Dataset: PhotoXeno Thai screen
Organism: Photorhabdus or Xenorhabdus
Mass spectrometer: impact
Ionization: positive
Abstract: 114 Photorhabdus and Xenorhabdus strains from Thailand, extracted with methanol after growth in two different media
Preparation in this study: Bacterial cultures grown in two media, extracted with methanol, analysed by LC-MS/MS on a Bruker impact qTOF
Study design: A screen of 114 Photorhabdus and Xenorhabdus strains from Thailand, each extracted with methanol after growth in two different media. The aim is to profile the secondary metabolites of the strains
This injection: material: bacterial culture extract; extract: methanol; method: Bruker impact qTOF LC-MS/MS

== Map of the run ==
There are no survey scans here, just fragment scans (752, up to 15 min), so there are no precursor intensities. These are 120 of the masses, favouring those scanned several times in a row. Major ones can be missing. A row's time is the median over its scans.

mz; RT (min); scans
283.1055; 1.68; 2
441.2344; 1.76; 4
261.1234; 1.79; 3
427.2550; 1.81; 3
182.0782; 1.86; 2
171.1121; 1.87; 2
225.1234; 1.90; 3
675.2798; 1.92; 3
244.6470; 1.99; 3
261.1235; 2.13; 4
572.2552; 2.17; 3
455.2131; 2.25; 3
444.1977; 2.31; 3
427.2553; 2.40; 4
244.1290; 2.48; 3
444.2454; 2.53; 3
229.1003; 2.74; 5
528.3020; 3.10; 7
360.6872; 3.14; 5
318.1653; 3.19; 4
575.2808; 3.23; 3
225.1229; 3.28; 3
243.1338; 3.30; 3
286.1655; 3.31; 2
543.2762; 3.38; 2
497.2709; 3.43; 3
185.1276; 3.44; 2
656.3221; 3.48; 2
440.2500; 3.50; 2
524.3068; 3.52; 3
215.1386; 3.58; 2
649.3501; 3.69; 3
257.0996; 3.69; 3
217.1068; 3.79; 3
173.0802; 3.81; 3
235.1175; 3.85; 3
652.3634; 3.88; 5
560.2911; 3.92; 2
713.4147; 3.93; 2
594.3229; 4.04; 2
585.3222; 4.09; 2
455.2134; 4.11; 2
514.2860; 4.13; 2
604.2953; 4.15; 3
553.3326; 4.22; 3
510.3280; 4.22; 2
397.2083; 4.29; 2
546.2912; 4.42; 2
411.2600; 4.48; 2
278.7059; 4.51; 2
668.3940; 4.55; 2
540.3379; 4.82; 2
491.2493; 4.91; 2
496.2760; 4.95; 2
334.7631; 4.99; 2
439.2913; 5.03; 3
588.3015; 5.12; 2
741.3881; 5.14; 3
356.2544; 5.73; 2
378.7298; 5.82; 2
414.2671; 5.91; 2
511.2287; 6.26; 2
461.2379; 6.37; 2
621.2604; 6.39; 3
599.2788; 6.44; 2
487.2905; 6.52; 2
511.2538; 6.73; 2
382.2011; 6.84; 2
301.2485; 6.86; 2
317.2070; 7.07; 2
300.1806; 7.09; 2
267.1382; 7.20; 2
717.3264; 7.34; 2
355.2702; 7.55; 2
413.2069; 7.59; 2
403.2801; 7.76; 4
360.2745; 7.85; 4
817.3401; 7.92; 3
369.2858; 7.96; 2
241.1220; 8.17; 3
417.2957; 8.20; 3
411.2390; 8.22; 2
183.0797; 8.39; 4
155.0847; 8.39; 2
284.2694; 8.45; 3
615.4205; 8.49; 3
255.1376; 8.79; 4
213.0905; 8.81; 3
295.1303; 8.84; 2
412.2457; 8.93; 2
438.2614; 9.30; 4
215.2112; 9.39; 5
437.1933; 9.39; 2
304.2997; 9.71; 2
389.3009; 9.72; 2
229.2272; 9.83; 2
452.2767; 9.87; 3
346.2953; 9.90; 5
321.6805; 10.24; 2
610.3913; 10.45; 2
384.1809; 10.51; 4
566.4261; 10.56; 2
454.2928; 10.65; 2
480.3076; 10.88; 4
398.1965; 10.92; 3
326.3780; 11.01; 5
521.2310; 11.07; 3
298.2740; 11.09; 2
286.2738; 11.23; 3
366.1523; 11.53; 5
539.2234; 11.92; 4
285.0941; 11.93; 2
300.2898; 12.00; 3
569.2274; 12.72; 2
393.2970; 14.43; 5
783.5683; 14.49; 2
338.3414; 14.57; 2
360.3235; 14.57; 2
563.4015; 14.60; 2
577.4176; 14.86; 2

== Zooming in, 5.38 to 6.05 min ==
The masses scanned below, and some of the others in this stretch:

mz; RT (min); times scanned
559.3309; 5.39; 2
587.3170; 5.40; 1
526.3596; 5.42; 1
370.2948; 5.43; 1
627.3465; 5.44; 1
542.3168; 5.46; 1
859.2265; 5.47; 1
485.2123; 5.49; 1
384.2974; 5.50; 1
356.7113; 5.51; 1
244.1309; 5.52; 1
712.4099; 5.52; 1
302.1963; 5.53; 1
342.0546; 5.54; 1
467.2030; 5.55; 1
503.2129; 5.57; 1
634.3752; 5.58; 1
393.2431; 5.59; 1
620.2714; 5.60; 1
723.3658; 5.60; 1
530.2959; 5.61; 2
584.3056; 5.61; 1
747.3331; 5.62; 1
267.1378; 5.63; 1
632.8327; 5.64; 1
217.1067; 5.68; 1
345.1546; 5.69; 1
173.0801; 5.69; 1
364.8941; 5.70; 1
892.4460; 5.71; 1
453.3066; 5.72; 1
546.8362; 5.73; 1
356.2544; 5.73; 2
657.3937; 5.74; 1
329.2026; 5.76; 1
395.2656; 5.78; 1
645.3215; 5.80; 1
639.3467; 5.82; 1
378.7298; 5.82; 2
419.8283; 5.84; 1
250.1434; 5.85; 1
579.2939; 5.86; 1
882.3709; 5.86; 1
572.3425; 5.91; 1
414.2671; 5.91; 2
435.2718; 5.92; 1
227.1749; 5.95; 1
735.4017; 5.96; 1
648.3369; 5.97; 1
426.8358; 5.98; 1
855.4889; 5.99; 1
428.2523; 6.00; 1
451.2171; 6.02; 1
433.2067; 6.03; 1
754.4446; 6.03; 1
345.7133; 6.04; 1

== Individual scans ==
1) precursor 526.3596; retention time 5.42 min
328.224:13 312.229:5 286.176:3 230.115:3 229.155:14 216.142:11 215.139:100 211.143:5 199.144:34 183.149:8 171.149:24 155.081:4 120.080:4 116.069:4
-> Likely formula C26H47N5O6 ([M+H]+, ion C26H48N5O6+). Estimated probability 0.75.
Assigned peaks:
116.069 = C5H10NO2+
171.149 = C9H19N2O+
183.149 = C10H19N2O+
199.144 = C10H19N2O2+
211.143 = C11H19N2O2+
215.139 = C10H19N2O3+
312.229 = C16H30N3O3+
328.224 = C16H30N3O4+

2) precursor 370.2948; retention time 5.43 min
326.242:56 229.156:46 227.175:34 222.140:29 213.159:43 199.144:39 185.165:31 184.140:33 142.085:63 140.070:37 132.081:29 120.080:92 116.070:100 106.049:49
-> Best ion formula, uncertain: C21H40NO4+. A better scan would help confirm this. Estimated probability 0.70.
Assigned peaks:
106.049 = C3H8NO3+
116.070 = C5H10NO2+
132.081 = C9H10N+
140.070 = C7H10NO2+
142.085 = C7H12NO2+

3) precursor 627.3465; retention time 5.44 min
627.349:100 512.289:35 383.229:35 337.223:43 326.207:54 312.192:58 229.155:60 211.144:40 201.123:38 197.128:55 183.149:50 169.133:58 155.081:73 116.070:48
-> Likely formula C32H46N6O7 ([M+H]+, ion C32H47N6O7+). Estimated probability 0.98. Likely class: Polypeptides.
Structure candidates for C32H46N6O7 [M+H]+, most likely first:
Isoleucine, L-prolyl-phenylalanyl-prolylglycyl-prolyl-, CCC(C)C(NC(=O)C1CCCN1C(=O)CNC(=O)C1CCCN1C(=O)C(Cc1ccccc1)NC(=O)C1CCCN1)C(=O)O, p=20%
CC(C)CC(NC(=O)C1CCCN1C(=O)CNC(=O)C1CCCN1C(=O)C(N)Cc1ccccc1)C(=O)N1CCCC1C(=O)O (in silico), p=4%
something else, p=76%
Assigned peaks:
116.070 = C5H10NO2+
155.081 = C7H11N2O2+
169.133 = C9H17N2O+
183.149 = C10H19N2O+
197.128 = C10H17N2O2+
201.123 = C9H17N2O3+
229.155 = C11H21N2O3+
512.289 = C27H38N5O5+
627.349 = C32H47N6O7+ (precursor)

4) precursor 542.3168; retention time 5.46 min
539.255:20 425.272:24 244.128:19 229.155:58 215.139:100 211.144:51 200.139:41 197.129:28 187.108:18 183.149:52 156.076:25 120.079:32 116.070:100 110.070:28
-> Fragments with one fitting formula: 116.070 C5H10NO2+. Formula: undetermined. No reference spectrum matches.

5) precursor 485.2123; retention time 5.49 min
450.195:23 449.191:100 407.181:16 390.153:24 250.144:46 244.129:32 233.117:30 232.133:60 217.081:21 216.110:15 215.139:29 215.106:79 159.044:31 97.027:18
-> Likely formula C22H32N2O10 ([M+H]+, ion C22H33N2O10+). Estimated probability 0.96. Likely class: Carboxylic acids and derivatives.
Structure candidates for C22H32N2O10 [M+H]+, most likely first:
CC(=O)NC(CC(=O)O)C(O)C(O)C(=O)NC(CC(C)C)C(O)Cc1cccc(O)c1C(=O)O (in silico), p=18%
something else, p=82%
Assigned peaks:
97.027 = C5H5O2+
159.044 = C10H7O2+
215.106 = C14H15O2+
215.139 = C10H19N2O3+
217.081 = C8H13N2O5+
232.133 = C14H18NO2+
233.117 = C14H17O3+
250.144 = C14H20NO3+
390.153 = C20H24NO7+
407.181 = C20H27N2O7+
449.191 = C22H29N2O8+

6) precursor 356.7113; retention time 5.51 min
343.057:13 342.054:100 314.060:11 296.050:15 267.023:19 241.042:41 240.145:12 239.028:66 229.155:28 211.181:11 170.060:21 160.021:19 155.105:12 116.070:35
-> Fragments with one fitting formula: 116.070 C5H10NO2+. Formula: undetermined. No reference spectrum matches.

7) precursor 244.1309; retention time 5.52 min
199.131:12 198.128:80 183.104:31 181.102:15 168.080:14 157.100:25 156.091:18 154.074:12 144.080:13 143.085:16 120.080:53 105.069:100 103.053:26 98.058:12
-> Composition C15H18NO2+; not identified further. Estimated probability 1.00.
Assigned peaks:
98.058 = C5H8NO+
103.053 = C8H7+
105.069 = C8H9+
143.085 = C11H11+
144.080 = C10H10N+
157.100 = C12H13+
168.080 = C12H10N+
181.102 = C14H13+
198.128 = C14H16N+

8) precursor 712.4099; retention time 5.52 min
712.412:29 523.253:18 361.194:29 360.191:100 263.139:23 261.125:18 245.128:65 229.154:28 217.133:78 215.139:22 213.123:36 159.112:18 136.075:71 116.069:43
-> Fragments with one fitting formula: 116.069 C5H10NO2+. Formula: undetermined. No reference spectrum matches.

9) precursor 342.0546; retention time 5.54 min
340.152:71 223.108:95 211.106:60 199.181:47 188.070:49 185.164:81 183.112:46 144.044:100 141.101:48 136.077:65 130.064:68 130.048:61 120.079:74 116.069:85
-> Best ion formula, uncertain: C16H12N3O4S+. A better scan would help confirm this. Much of the strong signal is not assigned to this ion.

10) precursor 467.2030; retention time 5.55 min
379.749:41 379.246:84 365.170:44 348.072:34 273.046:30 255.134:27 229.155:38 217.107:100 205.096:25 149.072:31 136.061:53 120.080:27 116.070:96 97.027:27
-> Best ion formula, uncertain: C22H31N2O9+. Another ion of the same compound would help confirm this. Estimated probability 0.63.
Assigned peaks:
97.027 = C5H5O2+
116.070 = C5H10NO2+
136.061 = C4H10NO4+
149.072 = C8H9N2O+
205.096 = C11H13N2O2+
217.107 = C10H17O5+
365.170 = C18H25N2O6+

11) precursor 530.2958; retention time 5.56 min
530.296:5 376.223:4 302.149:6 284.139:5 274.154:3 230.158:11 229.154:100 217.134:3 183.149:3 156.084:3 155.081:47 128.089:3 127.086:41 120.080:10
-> Likely formula C27H39N5O6 ([M+H]+, ion C27H40N5O6+). Estimated probability 0.99. Likely class: Polypeptides.
Structure candidates for C27H39N5O6 [M+H]+, most likely first:
CCC(C)C(NC(=O)C1CCCN1C(=O)C(Cc1ccccc1)NC(=O)C1CCCN1C(=O)CN)C(=O)O, p=49%
CC(C)CC(NC(=O)C1CCCN1C(=O)C(Cc1ccccc1)NC(=O)C1CCCN1C(=O)CN)C(=O)O, p=21%
something else, p=30%
Assigned peaks:
127.086 = C6H11N2O+
155.081 = C7H11N2O2+
229.154 = C11H21N2O3+
302.149 = C16H20N3O3+
530.296 = C27H40N5O6+ (precursor)

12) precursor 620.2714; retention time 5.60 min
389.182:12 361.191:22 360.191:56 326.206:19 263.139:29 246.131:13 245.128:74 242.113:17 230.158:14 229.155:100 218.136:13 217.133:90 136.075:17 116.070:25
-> Likely formula C29H41N5O8S ([M+H]+, ion C29H42N5O8S+). Estimated probability 0.84. Likely class: Polypeptides.
Structure candidates for C29H41N5O8S [M+H]+, most likely first:
CSCCC(NC(=O)C(N)CCC(=O)O)C(=O)N1CCCC1C(=O)NC(Cc1ccccc1)C(=O)N1CCCC1C(=O)O (in silico), p=21%
something else, p=79%
Assigned peaks:
116.070 = C5H10NO2+
136.075 = C8H10NO+

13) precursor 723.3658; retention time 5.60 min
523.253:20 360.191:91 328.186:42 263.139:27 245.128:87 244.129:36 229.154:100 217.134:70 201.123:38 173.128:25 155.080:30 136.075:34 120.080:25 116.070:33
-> Likely formula C37H50N6O9 ([M+H]+, ion C37H51N6O9+). Estimated probability 0.80.
Assigned peaks:
116.070 = C5H10NO2+
136.075 = C8H10NO+
155.080 = C7H11N2O2+
173.128 = C8H17N2O2+
201.123 = C9H17N2O3+
217.134 = C13H17N2O+
229.154 = C11H21N2O3+
245.128 = C14H17N2O2+

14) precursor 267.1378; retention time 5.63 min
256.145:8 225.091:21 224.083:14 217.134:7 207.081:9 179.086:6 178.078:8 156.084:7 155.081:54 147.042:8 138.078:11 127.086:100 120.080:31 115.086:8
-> Mass differences fit C3H6 to 225.091. Fragments with one fitting formula: 115.086 C5H11N2O+. Formula: undetermined. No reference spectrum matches.

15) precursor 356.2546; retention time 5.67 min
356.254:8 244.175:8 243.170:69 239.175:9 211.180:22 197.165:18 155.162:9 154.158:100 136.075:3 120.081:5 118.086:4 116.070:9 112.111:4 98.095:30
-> Likely formula C18H33N3O4 ([M+H]+, ion C18H34N3O4+). Estimated probability 0.77. Likely class: Carboxylic acids and derivatives.
Assigned peaks:
98.095 = C6H12N+
116.070 = C5H10NO2+
154.158 = C10H20N+
197.165 = C11H21N2O+
211.180 = C12H23N2O+
239.175 = C13H23N2O2+
356.254 = C18H34N3O4+ (precursor)

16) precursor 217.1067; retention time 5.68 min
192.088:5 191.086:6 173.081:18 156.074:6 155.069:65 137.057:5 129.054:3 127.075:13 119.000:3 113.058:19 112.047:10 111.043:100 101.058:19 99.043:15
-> Tentatively Lactone G (AA-DEG), O=C1CCCCC(=O)OCCOCCO1 or a related isomer (C10H16O5, [M+H]+). Estimated probability 0.53.
Structure candidates, most likely first:
Lactone G (AA-DEG), O=C1CCCCC(=O)OCCOCCO1 as [M+H]+, p=15%
bis(2-hydroxyethyl) hexanedioate, O=C(CCCCC(=O)OCCO)OCCO as [M+H-H2O]+, p=15%
something else, p=70%
Assigned peaks:
99.043 = C5H7O2+
101.058 = C5H9O2+
111.043 = C6H7O2+
113.058 = C6H9O2+
127.075 = C7H11O2+
137.057 = C8H9O2+
155.069 = C8H11O3+
173.081 = C8H13O4+

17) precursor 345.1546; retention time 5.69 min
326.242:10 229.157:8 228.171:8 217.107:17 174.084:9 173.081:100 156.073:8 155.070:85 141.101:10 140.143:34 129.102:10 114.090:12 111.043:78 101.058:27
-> The ion at 173.081 would be the monomer if this is a proton-bound dimer. Fragments with one fitting formula: 140.143 C9H18N+. Candidate ion formulas, none certain: C17H21N4O4+, score 0.10. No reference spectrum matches.

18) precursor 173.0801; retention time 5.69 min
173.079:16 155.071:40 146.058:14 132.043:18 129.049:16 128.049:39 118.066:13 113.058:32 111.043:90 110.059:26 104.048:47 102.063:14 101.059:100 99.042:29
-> Likely formula C8H12O4 ([M+H]+, ion C8H13O4+). Estimated probability 0.85.
Assigned peaks:
99.042 = C5H7O2+
101.059 = C5H9O2+
111.043 = C6H7O2+
113.058 = C6H9O2+
173.079 = C8H13O4+ (precursor)

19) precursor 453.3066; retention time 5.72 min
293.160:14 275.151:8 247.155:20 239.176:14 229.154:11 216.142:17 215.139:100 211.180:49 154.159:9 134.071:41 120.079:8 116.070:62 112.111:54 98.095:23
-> Best ion formula, uncertain: C23H41N4O5+. A better scan would help confirm this. Estimated probability 0.72.
Assigned peaks:
98.095 = C6H12N+
112.111 = C7H14N+
116.070 = C5H10NO2+
134.071 = C7H8N3+
154.159 = C10H20N+
211.180 = C12H23N2O+
215.139 = C10H19N2O3+
229.154 = C11H21N2O3+
293.160 = C14H21N4O3+

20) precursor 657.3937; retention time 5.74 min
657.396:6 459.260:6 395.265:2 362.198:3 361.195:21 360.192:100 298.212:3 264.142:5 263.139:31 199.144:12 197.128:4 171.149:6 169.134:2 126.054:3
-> [M+H]+ of C34H52N6O7; probably CC(C)C(N)C(=O)NC(C(=O)NC(C(=O)N1CCCC1C(=O)N1CCCC1C(=O)NC(Cc1ccccc1)C(=O)O)C(C)C)C(C)C or a near isomer. Estimated probability 0.72. Likely class: Polypeptides.
Assigned peaks:
171.149 = C9H19N2O+
199.144 = C10H19N2O2+
459.260 = C24H35N4O5+
657.396 = C34H53N6O7+ (precursor)

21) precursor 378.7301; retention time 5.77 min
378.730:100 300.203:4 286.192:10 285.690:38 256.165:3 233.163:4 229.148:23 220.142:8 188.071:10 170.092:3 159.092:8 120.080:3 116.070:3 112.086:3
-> Fragments with one fitting formula: 116.070 C5H10NO2+. Formula: undetermined. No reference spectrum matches.

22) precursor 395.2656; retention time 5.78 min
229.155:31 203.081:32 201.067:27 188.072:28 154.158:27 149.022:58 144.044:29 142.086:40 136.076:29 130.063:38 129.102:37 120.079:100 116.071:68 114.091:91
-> Fragments with one fitting formula: 154.158 C10H20N+, 116.071 C5H10NO2+. Candidate ion formulas, none certain: C25H35N2O2+, score 0.42. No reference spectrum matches.

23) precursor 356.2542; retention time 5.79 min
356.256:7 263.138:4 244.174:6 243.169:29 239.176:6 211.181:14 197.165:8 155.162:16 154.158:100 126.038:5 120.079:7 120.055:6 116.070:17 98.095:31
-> Best ion formula, uncertain: C18H34N3O4+. A better scan would help confirm this. Estimated probability 0.73.
Assigned peaks:
98.095 = C6H12N+
116.070 = C5H10NO2+
120.055 = C6H6N3+
154.158 = C10H20N+
197.165 = C11H21N2O+
211.181 = C12H23N2O+
239.176 = C13H23N2O2+
243.169 = C12H23N2O3+
356.256 = C18H34N3O4+ (precursor)

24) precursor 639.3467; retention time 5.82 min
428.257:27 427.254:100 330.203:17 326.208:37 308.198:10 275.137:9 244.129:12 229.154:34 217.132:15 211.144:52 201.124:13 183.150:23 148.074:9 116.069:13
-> Likely formula C33H46N6O7 ([M+H]+, ion C33H47N6O7+). A better scan would help confirm this. Estimated probability 0.76.
Assigned peaks:
116.069 = C5H10NO2+
148.074 = C9H10NO+
183.150 = C10H19N2O+
211.144 = C11H19N2O2+
217.132 = C13H17N2O+
229.154 = C11H21N2O3+
275.137 = C15H19N2O3+

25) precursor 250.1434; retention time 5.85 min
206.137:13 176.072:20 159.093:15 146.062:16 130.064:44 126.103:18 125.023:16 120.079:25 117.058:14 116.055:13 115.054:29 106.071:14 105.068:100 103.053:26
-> Best ion formula, uncertain: C14H20NO3+. Estimated probability 0.79.
Assigned peaks:
103.053 = C8H7+
105.068 = C8H9+
115.054 = C9H7+
125.023 = C6H5O3+
130.064 = C9H8N+

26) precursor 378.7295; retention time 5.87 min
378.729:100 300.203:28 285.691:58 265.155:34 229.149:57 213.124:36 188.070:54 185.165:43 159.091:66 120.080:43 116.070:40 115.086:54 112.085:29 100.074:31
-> Fragments with one fitting formula: 116.070 C5H10NO2+, 115.086 C5H11N2O+. Formula: undetermined. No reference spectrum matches.

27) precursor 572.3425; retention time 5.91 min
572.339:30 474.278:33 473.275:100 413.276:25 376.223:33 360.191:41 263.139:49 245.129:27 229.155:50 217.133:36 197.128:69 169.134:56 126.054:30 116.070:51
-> Tentatively CC(C)CC(NC(=O)C(Cc1ccccc1)NC(=O)C1CCCN1C(=O)C1CCCN1C(=O)C(N)C(C)C)C(=O)O or a related isomer (C30H45N5O6, [M+H]+). Estimated probability 0.52. Likely class: Polypeptides.
Structure candidates for C30H45N5O6 [M+H]+, most likely first:
CC(C)CC(NC(=O)C(Cc1ccccc1)NC(=O)C1CCCN1C(=O)C1CCCN1C(=O)C(N)C(C)C)C(=O)O, p=30%
CCC(C)C(NC(=O)C(Cc1ccccc1)NC(=O)C1CCCN1C(=O)C1CCCN1C(=O)C(N)C(C)C)C(=O)O (in silico), p=3%
something else, p=67%
Assigned peaks:
116.070 = C5H10NO2+
126.054 = C6H8NO2+
169.134 = C9H17N2O+
197.128 = C10H17N2O2+
217.133 = C13H17N2O+
360.191 = C19H26N3O4+
473.275 = C25H37N4O5+
572.339 = C30H46N5O6+ (precursor)

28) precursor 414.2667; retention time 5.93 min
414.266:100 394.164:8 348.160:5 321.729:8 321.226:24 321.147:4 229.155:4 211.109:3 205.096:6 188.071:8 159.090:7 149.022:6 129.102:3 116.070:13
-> Fragments with one fitting formula: 116.070 C5H10NO2+. Formula: undetermined. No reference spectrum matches.

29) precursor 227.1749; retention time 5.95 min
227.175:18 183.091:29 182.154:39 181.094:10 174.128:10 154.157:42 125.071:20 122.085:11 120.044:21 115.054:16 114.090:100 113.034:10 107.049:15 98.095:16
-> Composition C12H23N2O2+; not identified further. Estimated probability 0.93. Likely class: Carboxylic acids and derivatives. A better scan would help confirm this.
Assigned peaks:
98.095 = C6H12N+
107.049 = C7H7O+
113.034 = C4H5N2O2+
114.090 = C6H12NO+
115.054 = C9H7+
120.044 = C7H6NO+
125.071 = C6H9N2O+
154.157 = C10H20N+
174.128 = C12H16N+
182.154 = C11H20NO+
227.175 = C12H23N2O2+ (precursor)

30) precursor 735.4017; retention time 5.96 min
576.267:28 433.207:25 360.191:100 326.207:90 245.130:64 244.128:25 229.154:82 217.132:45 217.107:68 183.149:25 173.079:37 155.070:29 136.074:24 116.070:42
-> Tentatively CC(C)CC(N)C(=O)NC(C(=O)NC(Cc1ccc(O)cc1)C(=O)N1CCCC1C(=O)NC(Cc1ccccc1)C(=O)N1CCCC1C(=O)O)C(C)C or a related isomer (C39H54N6O8, [M+H]+). Estimated probability 0.51. Likely class: Polypeptides.
Structure candidates for C39H54N6O8 [M+H]+, most likely first:
CC(C)CC(N)C(=O)NC(C(=O)NC(Cc1ccc(O)cc1)C(=O)N1CCCC1C(=O)NC(Cc1ccccc1)C(=O)N1CCCC1C(=O)O)C(C)C, p=29%
something else, p=71%
Assigned peaks:
116.070 = C5H10NO2+
136.074 = C8H10NO+
155.070 = C8H11O3+
183.149 = C10H19N2O+
217.132 = C13H17N2O+
229.154 = C11H21N2O3+
244.128 = C10H18N3O4+

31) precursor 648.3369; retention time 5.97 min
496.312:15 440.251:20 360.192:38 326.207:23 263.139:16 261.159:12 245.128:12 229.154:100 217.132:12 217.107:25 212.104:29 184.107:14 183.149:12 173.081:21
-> Likely formula C35H45N5O7 ([M+H]+, ion C35H46N5O7+). A better scan would help confirm this. Estimated probability 0.75.
Assigned peaks:
183.149 = C10H19N2O+
184.107 = C8H14N3O2+
217.132 = C13H17N2O+
229.154 = C11H21N2O3+

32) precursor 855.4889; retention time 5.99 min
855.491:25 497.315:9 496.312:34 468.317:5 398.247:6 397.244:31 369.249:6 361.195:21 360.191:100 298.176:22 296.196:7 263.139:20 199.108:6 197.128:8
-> Tentatively CC(C)C(NC(=O)C(NC(=O)C1CCCN1C(=O)C(N)C(C)O)C(C)C)C(=O)NC(C(=O)N1CCCC1C(=O)N1CCCC1C(=O)NC(Cc1ccccc1)C(=O)O)C(C)C or a related isomer (C43H66N8O10, [M+H]+). Estimated probability 0.62. Likely class: Polypeptides.
Assigned peaks:
197.128 = C10H17N2O2+
199.108 = C9H15N2O3+
855.491 = C43H67N8O10+ (precursor)

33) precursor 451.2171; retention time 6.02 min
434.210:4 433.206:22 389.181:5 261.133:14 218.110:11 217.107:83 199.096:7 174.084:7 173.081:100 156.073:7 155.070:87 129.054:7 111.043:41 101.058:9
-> Likely formula C20H34O11 ([M+H]+, ion C20H35O11+). Estimated probability 1.00. Likely class: Carboxylic acids and derivatives.
Structure candidates for C20H34O11 [M+H]+, most likely first:
O=C(O)CCCCC(=O)OCCOCCOC(=O)CCCCC(=O)OCCOCCO (in silico), p=8%
O=C(CCCCC(=O)OCCOCCOC(=O)CCCCC(=O)OCCO)OCCO (in silico), p=6%
something else, p=86%
Assigned peaks:
101.058 = C5H9O2+
111.043 = C6H7O2+
129.054 = C6H9O3+
155.070 = C8H11O3+
173.081 = C8H13O4+
199.096 = C10H15O4+
217.107 = C10H17O5+
261.133 = C12H21O6+
389.181 = C18H29O9+
433.206 = C20H33O10+

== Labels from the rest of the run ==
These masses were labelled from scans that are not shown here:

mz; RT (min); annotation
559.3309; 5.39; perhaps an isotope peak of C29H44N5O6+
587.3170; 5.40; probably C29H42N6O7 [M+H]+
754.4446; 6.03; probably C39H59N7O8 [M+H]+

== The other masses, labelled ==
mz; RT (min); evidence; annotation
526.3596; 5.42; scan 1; probably C26H47N5O6 [M+H]+
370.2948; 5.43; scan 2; tentatively C21H40NO4+
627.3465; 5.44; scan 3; probably C32H46N6O7 [M+H]+
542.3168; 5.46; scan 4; no label
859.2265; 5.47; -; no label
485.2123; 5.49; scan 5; probably C22H32N2O10 [M+H]+
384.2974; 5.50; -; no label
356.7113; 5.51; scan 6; no label
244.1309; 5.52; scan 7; C15H18NO2+
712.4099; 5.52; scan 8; no label
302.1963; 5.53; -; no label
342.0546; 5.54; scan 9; tentatively C16H12N3O4S+ (the spectrum may be mixed)
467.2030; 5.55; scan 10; tentatively C22H31N2O9+
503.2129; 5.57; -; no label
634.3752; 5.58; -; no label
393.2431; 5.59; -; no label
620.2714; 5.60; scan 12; probably C29H41N5O8S [M+H]+
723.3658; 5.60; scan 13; probably C37H50N6O9 [M+H]+
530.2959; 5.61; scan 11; probably C27H39N5O6 [M+H]+
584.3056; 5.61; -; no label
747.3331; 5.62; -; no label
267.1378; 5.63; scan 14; no label
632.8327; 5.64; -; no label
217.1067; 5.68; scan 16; tentatively Lactone G (AA-DEG) or an isomer, C10H16O5 [M+H]+, usually a lab contaminant
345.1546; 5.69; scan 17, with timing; probably [2M+H]+ of the molecule that gives 173.0801 (C8H12O4)
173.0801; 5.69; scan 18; probably C8H12O4 [M+H]+
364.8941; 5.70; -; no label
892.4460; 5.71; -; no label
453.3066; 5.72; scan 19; tentatively C23H41N4O5+
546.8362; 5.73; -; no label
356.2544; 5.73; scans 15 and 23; probably C18H33N3O4 [M+H]+
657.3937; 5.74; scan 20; likely CC(C)C(N)C(=O)NC(C(=O)NC(C(=O)N1CCCC1C(=O)N1CCCC1C(=O)NC(Cc1ccccc1)C(=O)O)C(C)C)C(C)C or an isomer, C34H52N6O7 [M+H]+
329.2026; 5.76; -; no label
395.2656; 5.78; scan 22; no label
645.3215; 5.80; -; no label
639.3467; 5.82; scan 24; probably C33H46N6O7 [M+H]+
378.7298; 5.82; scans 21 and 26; no label
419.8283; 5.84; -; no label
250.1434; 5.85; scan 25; tentatively C14H20NO3+
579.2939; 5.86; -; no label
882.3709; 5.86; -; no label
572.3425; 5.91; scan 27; tentatively CC(C)CC(NC(=O)C(Cc1ccccc1)NC(=O)C1CCCN1C(=O)C1CCCN1C(=O)C(N)C(C)C)C(=O)O or an isomer, C30H45N5O6 [M+H]+
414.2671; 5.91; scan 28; no label
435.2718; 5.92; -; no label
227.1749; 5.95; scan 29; probably C12H23N2O2+
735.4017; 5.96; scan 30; tentatively CC(C)CC(N)C(=O)NC(C(=O)NC(Cc1ccc(O)cc1)C(=O)N1CCCC1C(=O)NC(Cc1ccccc1)C(=O)N1CCCC1C(=O)O)C(C)C or an isomer, C39H54N6O8 [M+H]+
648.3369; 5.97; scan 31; probably C35H45N5O7 [M+H]+
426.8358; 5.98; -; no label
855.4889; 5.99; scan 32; tentatively CC(C)C(NC(=O)C(NC(=O)C1CCCN1C(=O)C(N)C(C)O)C(C)C)C(=O)NC(C(=O)N1CCCC1C(=O)N1CCCC1C(=O)NC(Cc1ccccc1)C(=O)O)C(C)C or an isomer, C43H66N8O10 [M+H]+
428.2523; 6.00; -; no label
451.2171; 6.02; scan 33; probably C20H34O11 [M+H]+
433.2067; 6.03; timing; probably [M+H-H2O]+ of the molecule that gives 451.2171 (C20H34O11)
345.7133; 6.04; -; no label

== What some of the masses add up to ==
- At 5.69 min, 2 masses probably come from one molecule, C8H12O4: 173.0801 [M+H]+ and 345.1546 [2M+H]+.
- At 6.02 min, 2 masses probably come from one molecule, C20H34O11: 451.2171 [M+H]+ and 433.2067 [M+H-H2O]+.